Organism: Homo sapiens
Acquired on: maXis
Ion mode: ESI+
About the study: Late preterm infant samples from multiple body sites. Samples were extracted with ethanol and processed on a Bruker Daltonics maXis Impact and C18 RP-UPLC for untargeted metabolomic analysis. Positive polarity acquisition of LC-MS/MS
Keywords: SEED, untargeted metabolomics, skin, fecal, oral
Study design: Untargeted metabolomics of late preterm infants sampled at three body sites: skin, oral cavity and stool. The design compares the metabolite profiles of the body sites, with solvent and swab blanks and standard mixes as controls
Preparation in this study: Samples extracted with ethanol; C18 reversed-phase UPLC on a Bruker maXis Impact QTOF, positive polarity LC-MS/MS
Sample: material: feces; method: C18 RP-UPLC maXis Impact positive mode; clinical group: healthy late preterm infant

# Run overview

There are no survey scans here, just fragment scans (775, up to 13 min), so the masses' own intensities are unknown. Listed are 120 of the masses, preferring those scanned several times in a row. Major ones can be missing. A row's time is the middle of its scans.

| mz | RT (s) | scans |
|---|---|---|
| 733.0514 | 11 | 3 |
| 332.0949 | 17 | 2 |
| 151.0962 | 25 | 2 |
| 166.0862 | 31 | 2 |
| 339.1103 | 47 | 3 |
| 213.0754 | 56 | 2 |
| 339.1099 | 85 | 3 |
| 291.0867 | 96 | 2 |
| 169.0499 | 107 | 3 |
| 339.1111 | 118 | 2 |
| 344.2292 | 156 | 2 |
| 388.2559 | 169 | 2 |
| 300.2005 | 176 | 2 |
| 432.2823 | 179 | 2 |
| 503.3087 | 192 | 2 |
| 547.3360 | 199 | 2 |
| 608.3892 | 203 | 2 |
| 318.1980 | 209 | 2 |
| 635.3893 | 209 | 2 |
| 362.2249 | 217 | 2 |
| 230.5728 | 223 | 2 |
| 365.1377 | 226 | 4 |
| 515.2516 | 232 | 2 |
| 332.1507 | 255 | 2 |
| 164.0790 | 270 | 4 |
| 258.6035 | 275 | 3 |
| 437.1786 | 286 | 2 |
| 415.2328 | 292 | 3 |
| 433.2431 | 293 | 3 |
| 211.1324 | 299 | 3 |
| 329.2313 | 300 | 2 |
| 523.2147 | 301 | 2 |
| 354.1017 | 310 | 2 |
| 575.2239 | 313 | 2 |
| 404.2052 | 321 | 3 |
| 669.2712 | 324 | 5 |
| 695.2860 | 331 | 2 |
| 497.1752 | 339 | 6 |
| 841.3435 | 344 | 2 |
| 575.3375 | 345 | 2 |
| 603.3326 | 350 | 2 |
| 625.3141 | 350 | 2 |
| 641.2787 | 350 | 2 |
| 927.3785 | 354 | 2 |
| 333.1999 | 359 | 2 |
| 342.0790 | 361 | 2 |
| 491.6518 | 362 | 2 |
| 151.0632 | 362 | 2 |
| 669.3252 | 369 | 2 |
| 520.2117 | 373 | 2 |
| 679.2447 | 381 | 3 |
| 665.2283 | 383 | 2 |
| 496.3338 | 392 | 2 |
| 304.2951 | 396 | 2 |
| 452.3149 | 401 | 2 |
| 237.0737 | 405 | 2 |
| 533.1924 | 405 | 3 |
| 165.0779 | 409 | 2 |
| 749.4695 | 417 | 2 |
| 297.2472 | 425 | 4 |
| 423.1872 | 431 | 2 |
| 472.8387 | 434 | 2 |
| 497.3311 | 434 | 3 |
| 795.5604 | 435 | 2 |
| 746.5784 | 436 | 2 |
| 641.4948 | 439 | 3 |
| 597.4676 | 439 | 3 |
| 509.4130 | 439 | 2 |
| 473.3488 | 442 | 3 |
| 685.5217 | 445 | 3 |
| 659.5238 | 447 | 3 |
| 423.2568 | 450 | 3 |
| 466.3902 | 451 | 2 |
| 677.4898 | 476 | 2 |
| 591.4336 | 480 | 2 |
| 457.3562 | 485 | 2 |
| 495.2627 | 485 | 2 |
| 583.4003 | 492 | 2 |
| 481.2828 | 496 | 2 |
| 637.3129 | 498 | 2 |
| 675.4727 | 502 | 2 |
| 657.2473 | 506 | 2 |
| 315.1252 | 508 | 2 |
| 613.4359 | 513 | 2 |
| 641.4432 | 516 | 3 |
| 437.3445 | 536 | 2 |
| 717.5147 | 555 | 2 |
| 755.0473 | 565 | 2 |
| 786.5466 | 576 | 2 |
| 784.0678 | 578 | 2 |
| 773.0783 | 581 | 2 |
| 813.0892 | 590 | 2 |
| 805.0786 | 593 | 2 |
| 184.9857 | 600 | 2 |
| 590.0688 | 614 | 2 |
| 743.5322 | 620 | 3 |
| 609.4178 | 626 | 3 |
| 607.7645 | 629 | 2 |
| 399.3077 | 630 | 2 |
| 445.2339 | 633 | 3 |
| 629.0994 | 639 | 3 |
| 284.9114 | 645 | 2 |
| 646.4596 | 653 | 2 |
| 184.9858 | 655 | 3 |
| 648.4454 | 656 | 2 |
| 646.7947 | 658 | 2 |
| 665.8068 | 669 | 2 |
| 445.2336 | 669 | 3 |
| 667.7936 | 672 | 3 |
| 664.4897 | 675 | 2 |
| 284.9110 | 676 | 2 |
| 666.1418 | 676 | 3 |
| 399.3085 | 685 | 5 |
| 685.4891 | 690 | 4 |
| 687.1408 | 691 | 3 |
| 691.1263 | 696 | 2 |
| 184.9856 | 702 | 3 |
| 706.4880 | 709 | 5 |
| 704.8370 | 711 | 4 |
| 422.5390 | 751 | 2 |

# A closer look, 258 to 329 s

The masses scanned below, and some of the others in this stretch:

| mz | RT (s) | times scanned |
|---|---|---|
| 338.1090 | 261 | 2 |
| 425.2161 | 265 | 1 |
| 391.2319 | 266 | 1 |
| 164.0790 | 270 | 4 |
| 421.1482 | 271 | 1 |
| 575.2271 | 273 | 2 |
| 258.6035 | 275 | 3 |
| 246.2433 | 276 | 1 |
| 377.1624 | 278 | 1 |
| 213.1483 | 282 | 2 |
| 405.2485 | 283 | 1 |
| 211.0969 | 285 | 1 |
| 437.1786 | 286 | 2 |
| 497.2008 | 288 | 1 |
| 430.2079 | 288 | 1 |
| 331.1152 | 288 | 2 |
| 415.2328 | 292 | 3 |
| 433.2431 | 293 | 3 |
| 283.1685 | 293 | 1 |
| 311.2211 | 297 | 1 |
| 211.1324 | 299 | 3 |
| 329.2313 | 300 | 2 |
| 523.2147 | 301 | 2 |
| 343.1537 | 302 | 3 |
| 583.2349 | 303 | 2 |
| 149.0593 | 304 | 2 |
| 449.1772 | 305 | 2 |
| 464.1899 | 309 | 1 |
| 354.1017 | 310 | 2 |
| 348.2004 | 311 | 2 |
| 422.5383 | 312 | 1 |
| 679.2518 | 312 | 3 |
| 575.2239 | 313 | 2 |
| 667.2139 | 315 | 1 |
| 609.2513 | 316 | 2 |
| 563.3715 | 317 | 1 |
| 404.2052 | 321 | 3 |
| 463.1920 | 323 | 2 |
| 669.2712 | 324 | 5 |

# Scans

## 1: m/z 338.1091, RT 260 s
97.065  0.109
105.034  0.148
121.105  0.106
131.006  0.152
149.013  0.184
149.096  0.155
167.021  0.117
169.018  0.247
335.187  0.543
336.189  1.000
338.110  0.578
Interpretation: Ion formula probably C18H18NaO5+. The selected precursor is its M+1 isotope peak.

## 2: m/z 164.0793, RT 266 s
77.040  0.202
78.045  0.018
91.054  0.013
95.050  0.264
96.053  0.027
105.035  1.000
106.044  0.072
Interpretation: Ion formula probably C10H11O2+. The selected precursor is its M+1 isotope peak.

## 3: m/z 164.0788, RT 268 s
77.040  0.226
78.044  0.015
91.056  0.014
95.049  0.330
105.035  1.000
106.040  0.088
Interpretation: The ion is C10H11O2+. The selected precursor is its M+1 isotope peak. Estimated probability 0.95.

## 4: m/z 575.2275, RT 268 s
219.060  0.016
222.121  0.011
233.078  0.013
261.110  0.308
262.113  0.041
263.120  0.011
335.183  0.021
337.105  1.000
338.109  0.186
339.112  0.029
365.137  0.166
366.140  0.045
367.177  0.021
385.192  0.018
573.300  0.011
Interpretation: Ion formula probably C31H36NaO9+. Estimated probability 0.60.
Annotated peaks:
- 261.110 C13H18NaO4+

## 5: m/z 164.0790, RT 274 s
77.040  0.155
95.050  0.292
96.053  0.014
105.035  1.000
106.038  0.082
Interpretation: Ion C10H11O2+, likely [M+H]+ of C10H10O2; structure open. The selected precursor is its M+1 isotope peak. Estimated probability 0.91.

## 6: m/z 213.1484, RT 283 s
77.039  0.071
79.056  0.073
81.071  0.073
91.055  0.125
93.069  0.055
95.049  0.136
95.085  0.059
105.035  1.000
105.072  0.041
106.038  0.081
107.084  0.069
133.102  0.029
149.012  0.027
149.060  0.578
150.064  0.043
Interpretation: The ion is C12H21O3+. A better scan would help confirm this. Estimated probability 0.96.
Annotated peaks:
- 105.035 C7H5O+
- 95.085 C7H11+
- 95.049 C6H7O+
- 93.069 C7H9+
- 91.055 C7H7+
- 81.071 C6H9+
- 79.056 C6H7+
- 77.039 C6H5+

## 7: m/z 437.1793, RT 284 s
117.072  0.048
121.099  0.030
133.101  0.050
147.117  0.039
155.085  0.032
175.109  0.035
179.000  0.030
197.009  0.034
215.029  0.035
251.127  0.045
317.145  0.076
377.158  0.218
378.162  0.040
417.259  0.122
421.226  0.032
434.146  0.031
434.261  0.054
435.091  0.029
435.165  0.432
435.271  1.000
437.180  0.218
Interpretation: Ion formula probably C20H30NaO9+.

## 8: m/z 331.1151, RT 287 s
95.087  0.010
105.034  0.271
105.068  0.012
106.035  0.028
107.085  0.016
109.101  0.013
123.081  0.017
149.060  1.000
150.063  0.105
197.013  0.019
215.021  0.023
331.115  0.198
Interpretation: Ion C16H20NaO6+, likely [M+Na]+ of C16H20O6; structure open. Estimated probability 0.84.
Annotated peaks:
- 331.115 C16H20NaO6+ precursor
- 149.060 C9H9O2+
- 105.034 C7H5O+
Ranked candidates for C16H20O6 [M+Na]+:
- 2-[2-(2-prop-2-enoyloxyethoxy)ethoxy]ethyl benzoate, C=CC(=O)OCCOCCOCCOC(=O)c1ccccc1 0.09
- CCOC(=O)CC1(C2(c3ccccc3)OCCO2)OCCO1 0.08
- not listed 0.83

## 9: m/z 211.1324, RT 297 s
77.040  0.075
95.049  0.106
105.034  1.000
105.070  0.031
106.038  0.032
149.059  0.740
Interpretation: Ion C12H19O3+, likely [M+H]+ of C12H18O3; structure open. Estimated probability 0.84.
Annotated peaks:
- 149.059 C9H9O2+
- 105.034 C7H5O+
- 95.049 C6H7O+

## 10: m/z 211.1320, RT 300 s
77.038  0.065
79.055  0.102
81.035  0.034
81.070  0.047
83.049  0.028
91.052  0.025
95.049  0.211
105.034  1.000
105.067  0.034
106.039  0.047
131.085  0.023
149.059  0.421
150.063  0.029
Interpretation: Ion formula probably C12H19O3+. A better scan would help confirm this. Estimated probability 0.56.
Annotated peaks:
- 105.034 C7H5O+
- 95.049 C6H7O+
- 81.070 C6H9+
- 79.055 C6H7+
- 77.038 C6H5+

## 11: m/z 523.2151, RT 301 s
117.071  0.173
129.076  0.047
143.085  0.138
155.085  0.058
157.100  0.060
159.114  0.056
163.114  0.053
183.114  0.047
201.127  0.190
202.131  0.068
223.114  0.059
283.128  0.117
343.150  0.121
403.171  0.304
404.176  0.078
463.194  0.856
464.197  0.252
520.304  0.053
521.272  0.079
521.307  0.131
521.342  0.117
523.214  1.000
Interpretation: Ion C24H36NaO11+, likely [M+Na]+ of C24H36O11; structure open. Estimated probability 0.88.
Annotated peaks:
- 523.214 C24H36NaO11+ precursor
- 463.194 C22H32NaO9+
- 403.171 C20H28NaO7+
- 343.150 C18H24NaO5+
- 223.114 C16H15O+
- 155.085 C12H11+
- 143.085 C11H11+
- 117.071 C9H9+

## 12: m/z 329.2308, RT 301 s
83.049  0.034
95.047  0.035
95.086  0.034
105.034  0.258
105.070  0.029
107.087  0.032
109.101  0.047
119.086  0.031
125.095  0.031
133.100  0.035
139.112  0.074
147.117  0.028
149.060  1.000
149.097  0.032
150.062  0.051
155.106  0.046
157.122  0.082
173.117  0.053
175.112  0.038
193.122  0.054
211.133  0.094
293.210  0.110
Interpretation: Ion C18H33O5+, likely [M+H]+ of C18H32O5; structure open. Estimated probability 0.81.
Annotated peaks:
- 293.210 C18H29O3+
- 211.133 C12H19O3+
- 173.117 C9H17O3+
- 157.122 C9H17O2+
- 155.106 C9H15O2+
- 149.060 C9H9O2+
- 139.112 C9H15O+
- 109.101 C8H13+
- 105.034 C7H5O+

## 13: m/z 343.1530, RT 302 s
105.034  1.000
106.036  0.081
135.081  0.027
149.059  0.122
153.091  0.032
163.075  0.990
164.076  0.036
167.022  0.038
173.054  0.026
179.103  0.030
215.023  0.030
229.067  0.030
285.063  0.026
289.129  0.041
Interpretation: Tentatively Di(propylene glycol) dibenzoate, CC(COCC(C)OC(=O)c1ccccc1)OC(=O)c1ccccc1 (C20H22O5, [M+H]+). Estimated probability 0.59. Likely class: Benzene and substituted derivatives.
Annotated peaks:
- 163.075 C10H11O2+
- 149.059 C9H9O2+
- 105.034 C7H5O+
Ranked candidates for C20H22O5 [M+H]+:
- Di(propylene glycol) dibenzoate, CC(COCC(C)OC(=O)c1ccccc1)OC(=O)c1ccccc1 0.59
- 2-(2-benzoyloxypropoxy)propyl benzoate, CC(COC(=O)c1ccccc1)OCC(C)OC(=O)c1ccccc1 0.11
- 3-(3-benzoyloxypropoxy)propyl benzoate, O=C(OCCCOCCCOC(=O)c1ccccc1)c1ccccc1 0.10
- 2-(1-benzoyloxypropan-2-yloxy)propyl benzoate, CC(COC(=O)c1ccccc1)OC(C)COC(=O)c1ccccc1 0.09
- not listed 0.11

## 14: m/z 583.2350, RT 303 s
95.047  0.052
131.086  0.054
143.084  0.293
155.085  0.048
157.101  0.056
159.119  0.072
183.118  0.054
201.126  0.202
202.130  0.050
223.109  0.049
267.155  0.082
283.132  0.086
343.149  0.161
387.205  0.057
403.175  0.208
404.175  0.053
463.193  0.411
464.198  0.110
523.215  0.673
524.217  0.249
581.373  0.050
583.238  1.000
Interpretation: Ion formula probably C26H40NaO13+. Estimated probability 0.58.
Annotated peaks:
- 583.238 C26H40NaO13+ precursor
- 523.215 C24H36NaO11+
- 463.193 C22H32NaO9+
- 403.175 C20H28NaO7+
- 387.205 C19H31O8+
- 267.155 C13H24NaO4+
- 223.109 C14H16NaO+
- 201.126 C12H18NaO+
- 183.118 C14H15+
- 157.101 C12H13+
- 155.085 C12H11+
- 131.086 C10H11+
- 95.047 C4H8NaO+

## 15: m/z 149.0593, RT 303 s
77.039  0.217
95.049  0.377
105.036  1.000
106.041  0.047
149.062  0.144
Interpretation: The ion is C9H9O2+. Much of the strong signal is not assigned to this ion.

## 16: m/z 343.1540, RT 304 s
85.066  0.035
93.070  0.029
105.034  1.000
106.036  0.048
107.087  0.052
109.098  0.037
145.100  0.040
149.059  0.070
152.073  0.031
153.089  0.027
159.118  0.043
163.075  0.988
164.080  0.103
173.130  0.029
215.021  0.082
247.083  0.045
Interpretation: Tentatively Di(propylene glycol) dibenzoate, CC(COCC(C)OC(=O)c1ccccc1)OC(=O)c1ccccc1 (C20H22O5, [M+H]+). Estimated probability 0.59. Likely class: Benzene and substituted derivatives.
Annotated peaks:
- 163.075 C10H11O2+
- 159.118 C12H15+
- 149.059 C9H9O2+
- 107.087 C8H11+
- 105.034 C7H5O+
Ranked candidates for C20H22O5 [M+H]+:
- Di(propylene glycol) dibenzoate, CC(COCC(C)OC(=O)c1ccccc1)OC(=O)c1ccccc1 0.59
- 2-(2-benzoyloxypropoxy)propyl benzoate, CC(COC(=O)c1ccccc1)OCC(C)OC(=O)c1ccccc1 0.11
- 3-(3-benzoyloxypropoxy)propyl benzoate, O=C(OCCCOCCCOC(=O)c1ccccc1)c1ccccc1 0.10
- 2-(1-benzoyloxypropan-2-yloxy)propyl benzoate, CC(COC(=O)c1ccccc1)OC(C)COC(=O)c1ccccc1 0.09
- not listed 0.11

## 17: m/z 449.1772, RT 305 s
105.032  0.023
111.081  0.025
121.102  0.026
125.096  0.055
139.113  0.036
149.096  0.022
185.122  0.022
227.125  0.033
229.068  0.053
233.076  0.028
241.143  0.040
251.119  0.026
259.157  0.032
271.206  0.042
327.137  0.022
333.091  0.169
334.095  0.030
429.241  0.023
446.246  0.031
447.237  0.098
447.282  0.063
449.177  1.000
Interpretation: Ion formula probably C21H30NaO9+. A better scan would help confirm this.

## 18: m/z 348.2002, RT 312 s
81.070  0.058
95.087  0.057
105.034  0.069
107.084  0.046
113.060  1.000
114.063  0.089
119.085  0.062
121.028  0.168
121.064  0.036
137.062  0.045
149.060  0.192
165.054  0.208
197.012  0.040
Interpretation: Likely Tetraethylene glycol dimethacrylate, C=C(C)C(=O)OCCOCCOCCOCCOC(=O)C(=C)C (C16H26O7, [M+NH4]+). Estimated probability 0.75.
Annotated peaks:
- 165.054 C9H9O3+
- 149.060 C9H9O2+
- 121.028 C7H5O2+
- 119.085 C9H11+
- 113.060 C6H9O2+ (piece *CCOC(=O)C(=C)C)
- 105.034 C7H5O+
- 95.087 C7H11+
- 81.070 C6H9+
Ranked candidates for C16H26O7 [M+NH4]+:
- Tetraethylene glycol dimethacrylate, C=C(C)C(=O)OCCOCCOCCOCCOC(=O)C(=C)C 0.75
- not listed 0.25

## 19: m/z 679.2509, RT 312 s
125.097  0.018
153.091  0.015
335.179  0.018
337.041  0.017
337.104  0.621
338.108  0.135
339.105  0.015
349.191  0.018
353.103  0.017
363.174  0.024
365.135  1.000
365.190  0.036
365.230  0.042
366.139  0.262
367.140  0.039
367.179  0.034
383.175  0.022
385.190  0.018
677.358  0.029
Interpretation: Candidate ion formulas, none certain: C29H43O18+, score 0.14.

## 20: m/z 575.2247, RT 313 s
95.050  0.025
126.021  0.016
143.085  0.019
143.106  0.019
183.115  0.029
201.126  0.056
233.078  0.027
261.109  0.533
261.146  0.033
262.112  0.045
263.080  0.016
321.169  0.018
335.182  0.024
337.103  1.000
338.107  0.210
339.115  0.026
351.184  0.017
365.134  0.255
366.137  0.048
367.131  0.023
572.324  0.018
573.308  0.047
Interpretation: Ion formula probably C31H36NaO9+. Estimated probability 0.60.
Annotated peaks:
- 365.134 C20H22NaO5+
- 337.103 C18H18NaO5+
- 261.109 C13H18NaO4+

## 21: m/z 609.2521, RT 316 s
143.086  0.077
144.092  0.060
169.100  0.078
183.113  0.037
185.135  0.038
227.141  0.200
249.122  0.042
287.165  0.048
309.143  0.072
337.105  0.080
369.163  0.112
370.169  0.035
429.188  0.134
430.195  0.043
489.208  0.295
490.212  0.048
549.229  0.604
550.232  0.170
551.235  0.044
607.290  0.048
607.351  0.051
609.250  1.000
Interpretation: Ion C28H42NaO13+, likely [M+Na]+ of C28H42O13; structure open. Estimated probability 0.73.
Annotated peaks:
- 609.250 C28H42NaO13+ precursor
- 549.229 C26H38NaO11+
- 489.208 C24H34NaO9+
- 429.188 C22H30NaO7+
- 227.141 C14H20NaO+
- 185.135 C14H17+
- 143.086 C11H11+

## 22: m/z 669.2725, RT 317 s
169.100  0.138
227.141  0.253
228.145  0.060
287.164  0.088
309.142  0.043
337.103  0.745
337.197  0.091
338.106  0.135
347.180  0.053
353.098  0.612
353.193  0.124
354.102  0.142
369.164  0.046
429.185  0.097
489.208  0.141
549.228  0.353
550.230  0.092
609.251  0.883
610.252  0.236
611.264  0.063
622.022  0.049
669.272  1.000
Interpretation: Ion formula probably C30H46NaO15+. Estimated probability 0.69.
Annotated peaks:
- 669.272 C30H46NaO15+ precursor
- 611.264 C28H44NaO13+
- 609.251 C28H42NaO13+
- 549.228 C26H38NaO11+
- 489.208 C24H34NaO9+
- 227.141 C14H20NaO+

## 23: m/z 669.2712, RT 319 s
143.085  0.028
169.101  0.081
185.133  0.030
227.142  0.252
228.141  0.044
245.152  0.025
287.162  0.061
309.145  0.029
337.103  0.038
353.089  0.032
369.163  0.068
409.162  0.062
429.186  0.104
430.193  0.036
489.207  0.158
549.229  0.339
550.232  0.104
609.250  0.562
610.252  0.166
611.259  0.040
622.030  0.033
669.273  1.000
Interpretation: Ion formula probably C30H46NaO15+. A better scan would help confirm this. Estimated probability 0.65.
Annotated peaks:
- 669.273 C30H46NaO15+ precursor
- 609.250 C28H42NaO13+
- 549.229 C26H38NaO11+
- 489.207 C24H34NaO9+
- 429.186 C22H30NaO7+
- 353.089 C16H17O9+
- 309.145 C18H22NaO3+
- 287.162 C16H24NaO3+
- 245.152 C14H22NaO2+
- 185.133 C14H17+
- 169.101 C13H13+

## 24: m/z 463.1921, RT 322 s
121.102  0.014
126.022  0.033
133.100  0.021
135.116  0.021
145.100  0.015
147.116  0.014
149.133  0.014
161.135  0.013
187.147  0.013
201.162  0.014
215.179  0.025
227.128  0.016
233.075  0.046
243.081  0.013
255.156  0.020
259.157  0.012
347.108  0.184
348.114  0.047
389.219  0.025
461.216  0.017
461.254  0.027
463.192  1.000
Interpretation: Ion formula probably C22H32NaO9+. A better scan would help confirm this.

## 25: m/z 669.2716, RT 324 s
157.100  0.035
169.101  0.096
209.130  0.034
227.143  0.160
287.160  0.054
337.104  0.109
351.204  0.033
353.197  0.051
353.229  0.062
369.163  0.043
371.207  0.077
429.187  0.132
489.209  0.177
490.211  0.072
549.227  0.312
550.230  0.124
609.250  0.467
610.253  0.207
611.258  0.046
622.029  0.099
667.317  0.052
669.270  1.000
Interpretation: Ion C30H46NaO15+, likely [M+Na]+ of C30H46O15; structure open. A better scan would help confirm this. Estimated probability 0.70.
Annotated peaks:
- 669.270 C30H46NaO15+ precursor
- 609.250 C28H42NaO13+
- 489.209 C24H34NaO9+
- 429.187 C22H30NaO7+
- 351.204 C16H31O8+
- 169.101 C13H13+

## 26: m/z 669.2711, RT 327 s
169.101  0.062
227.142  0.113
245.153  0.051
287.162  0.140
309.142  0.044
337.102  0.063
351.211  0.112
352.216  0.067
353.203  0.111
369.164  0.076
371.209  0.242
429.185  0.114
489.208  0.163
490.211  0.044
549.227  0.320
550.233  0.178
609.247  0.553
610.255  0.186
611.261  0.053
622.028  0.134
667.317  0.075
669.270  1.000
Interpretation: Losses from the precursor: C2H4O2 to 609.247, C6H12O6 to 489.208.

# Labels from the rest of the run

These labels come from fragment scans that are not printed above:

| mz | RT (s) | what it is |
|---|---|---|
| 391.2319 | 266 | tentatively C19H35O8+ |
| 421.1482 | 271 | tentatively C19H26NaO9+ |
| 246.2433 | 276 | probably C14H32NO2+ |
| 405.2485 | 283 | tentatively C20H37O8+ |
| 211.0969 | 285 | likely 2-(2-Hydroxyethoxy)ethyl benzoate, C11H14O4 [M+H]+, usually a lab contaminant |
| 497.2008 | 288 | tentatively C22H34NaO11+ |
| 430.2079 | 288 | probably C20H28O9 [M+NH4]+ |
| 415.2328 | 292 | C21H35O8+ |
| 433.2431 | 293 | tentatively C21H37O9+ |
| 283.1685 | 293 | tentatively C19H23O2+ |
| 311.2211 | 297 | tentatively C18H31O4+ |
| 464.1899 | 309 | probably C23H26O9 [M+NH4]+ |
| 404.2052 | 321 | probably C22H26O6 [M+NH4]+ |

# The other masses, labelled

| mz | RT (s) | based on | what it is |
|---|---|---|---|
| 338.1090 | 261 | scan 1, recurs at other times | perhaps an isotope peak of C18H18NaO5+ (perhaps background, or a peak's tail) |
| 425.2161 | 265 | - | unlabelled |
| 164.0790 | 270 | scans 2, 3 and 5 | perhaps an isotope peak of C10H11O2+ |
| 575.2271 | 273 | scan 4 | tentatively C31H36NaO9+ |
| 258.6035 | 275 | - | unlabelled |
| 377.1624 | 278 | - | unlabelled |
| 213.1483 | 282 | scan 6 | probably C12H21O3+ |
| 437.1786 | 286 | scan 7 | tentatively C20H30NaO9+ |
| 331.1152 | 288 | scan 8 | probably C16H20O6 [M+Na]+ |
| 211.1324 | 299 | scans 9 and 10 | probably C12H18O3 [M+H]+ |
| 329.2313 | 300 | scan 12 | probably C18H32O5 [M+H]+ |
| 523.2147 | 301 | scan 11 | probably C24H36O11 [M+Na]+ |
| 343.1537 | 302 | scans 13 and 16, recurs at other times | tentatively Di(propylene glycol) dibenzoate, C20H22O5 [M+H]+, usually a lab contaminant (perhaps background, or a peak's tail) |
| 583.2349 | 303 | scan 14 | tentatively C26H40NaO13+ |
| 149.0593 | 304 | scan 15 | probably C9H9O2+ (the spectrum may be mixed) |
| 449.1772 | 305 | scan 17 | tentatively C21H30NaO9+ |
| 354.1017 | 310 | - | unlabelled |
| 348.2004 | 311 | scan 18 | likely Tetraethylene glycol dimethacrylate, C16H26O7 [M+NH4]+, usually a lab contaminant |
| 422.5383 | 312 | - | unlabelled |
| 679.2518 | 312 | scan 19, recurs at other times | unlabelled (perhaps background, or a peak's tail) |
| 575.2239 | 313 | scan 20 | tentatively C31H36NaO9+ |
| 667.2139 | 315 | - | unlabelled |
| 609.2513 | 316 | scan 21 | probably C28H42O13 [M+Na]+ |
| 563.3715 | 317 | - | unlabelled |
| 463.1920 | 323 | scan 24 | tentatively C22H32NaO9+ |
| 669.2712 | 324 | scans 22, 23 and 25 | probably C30H46O15 [M+Na]+ |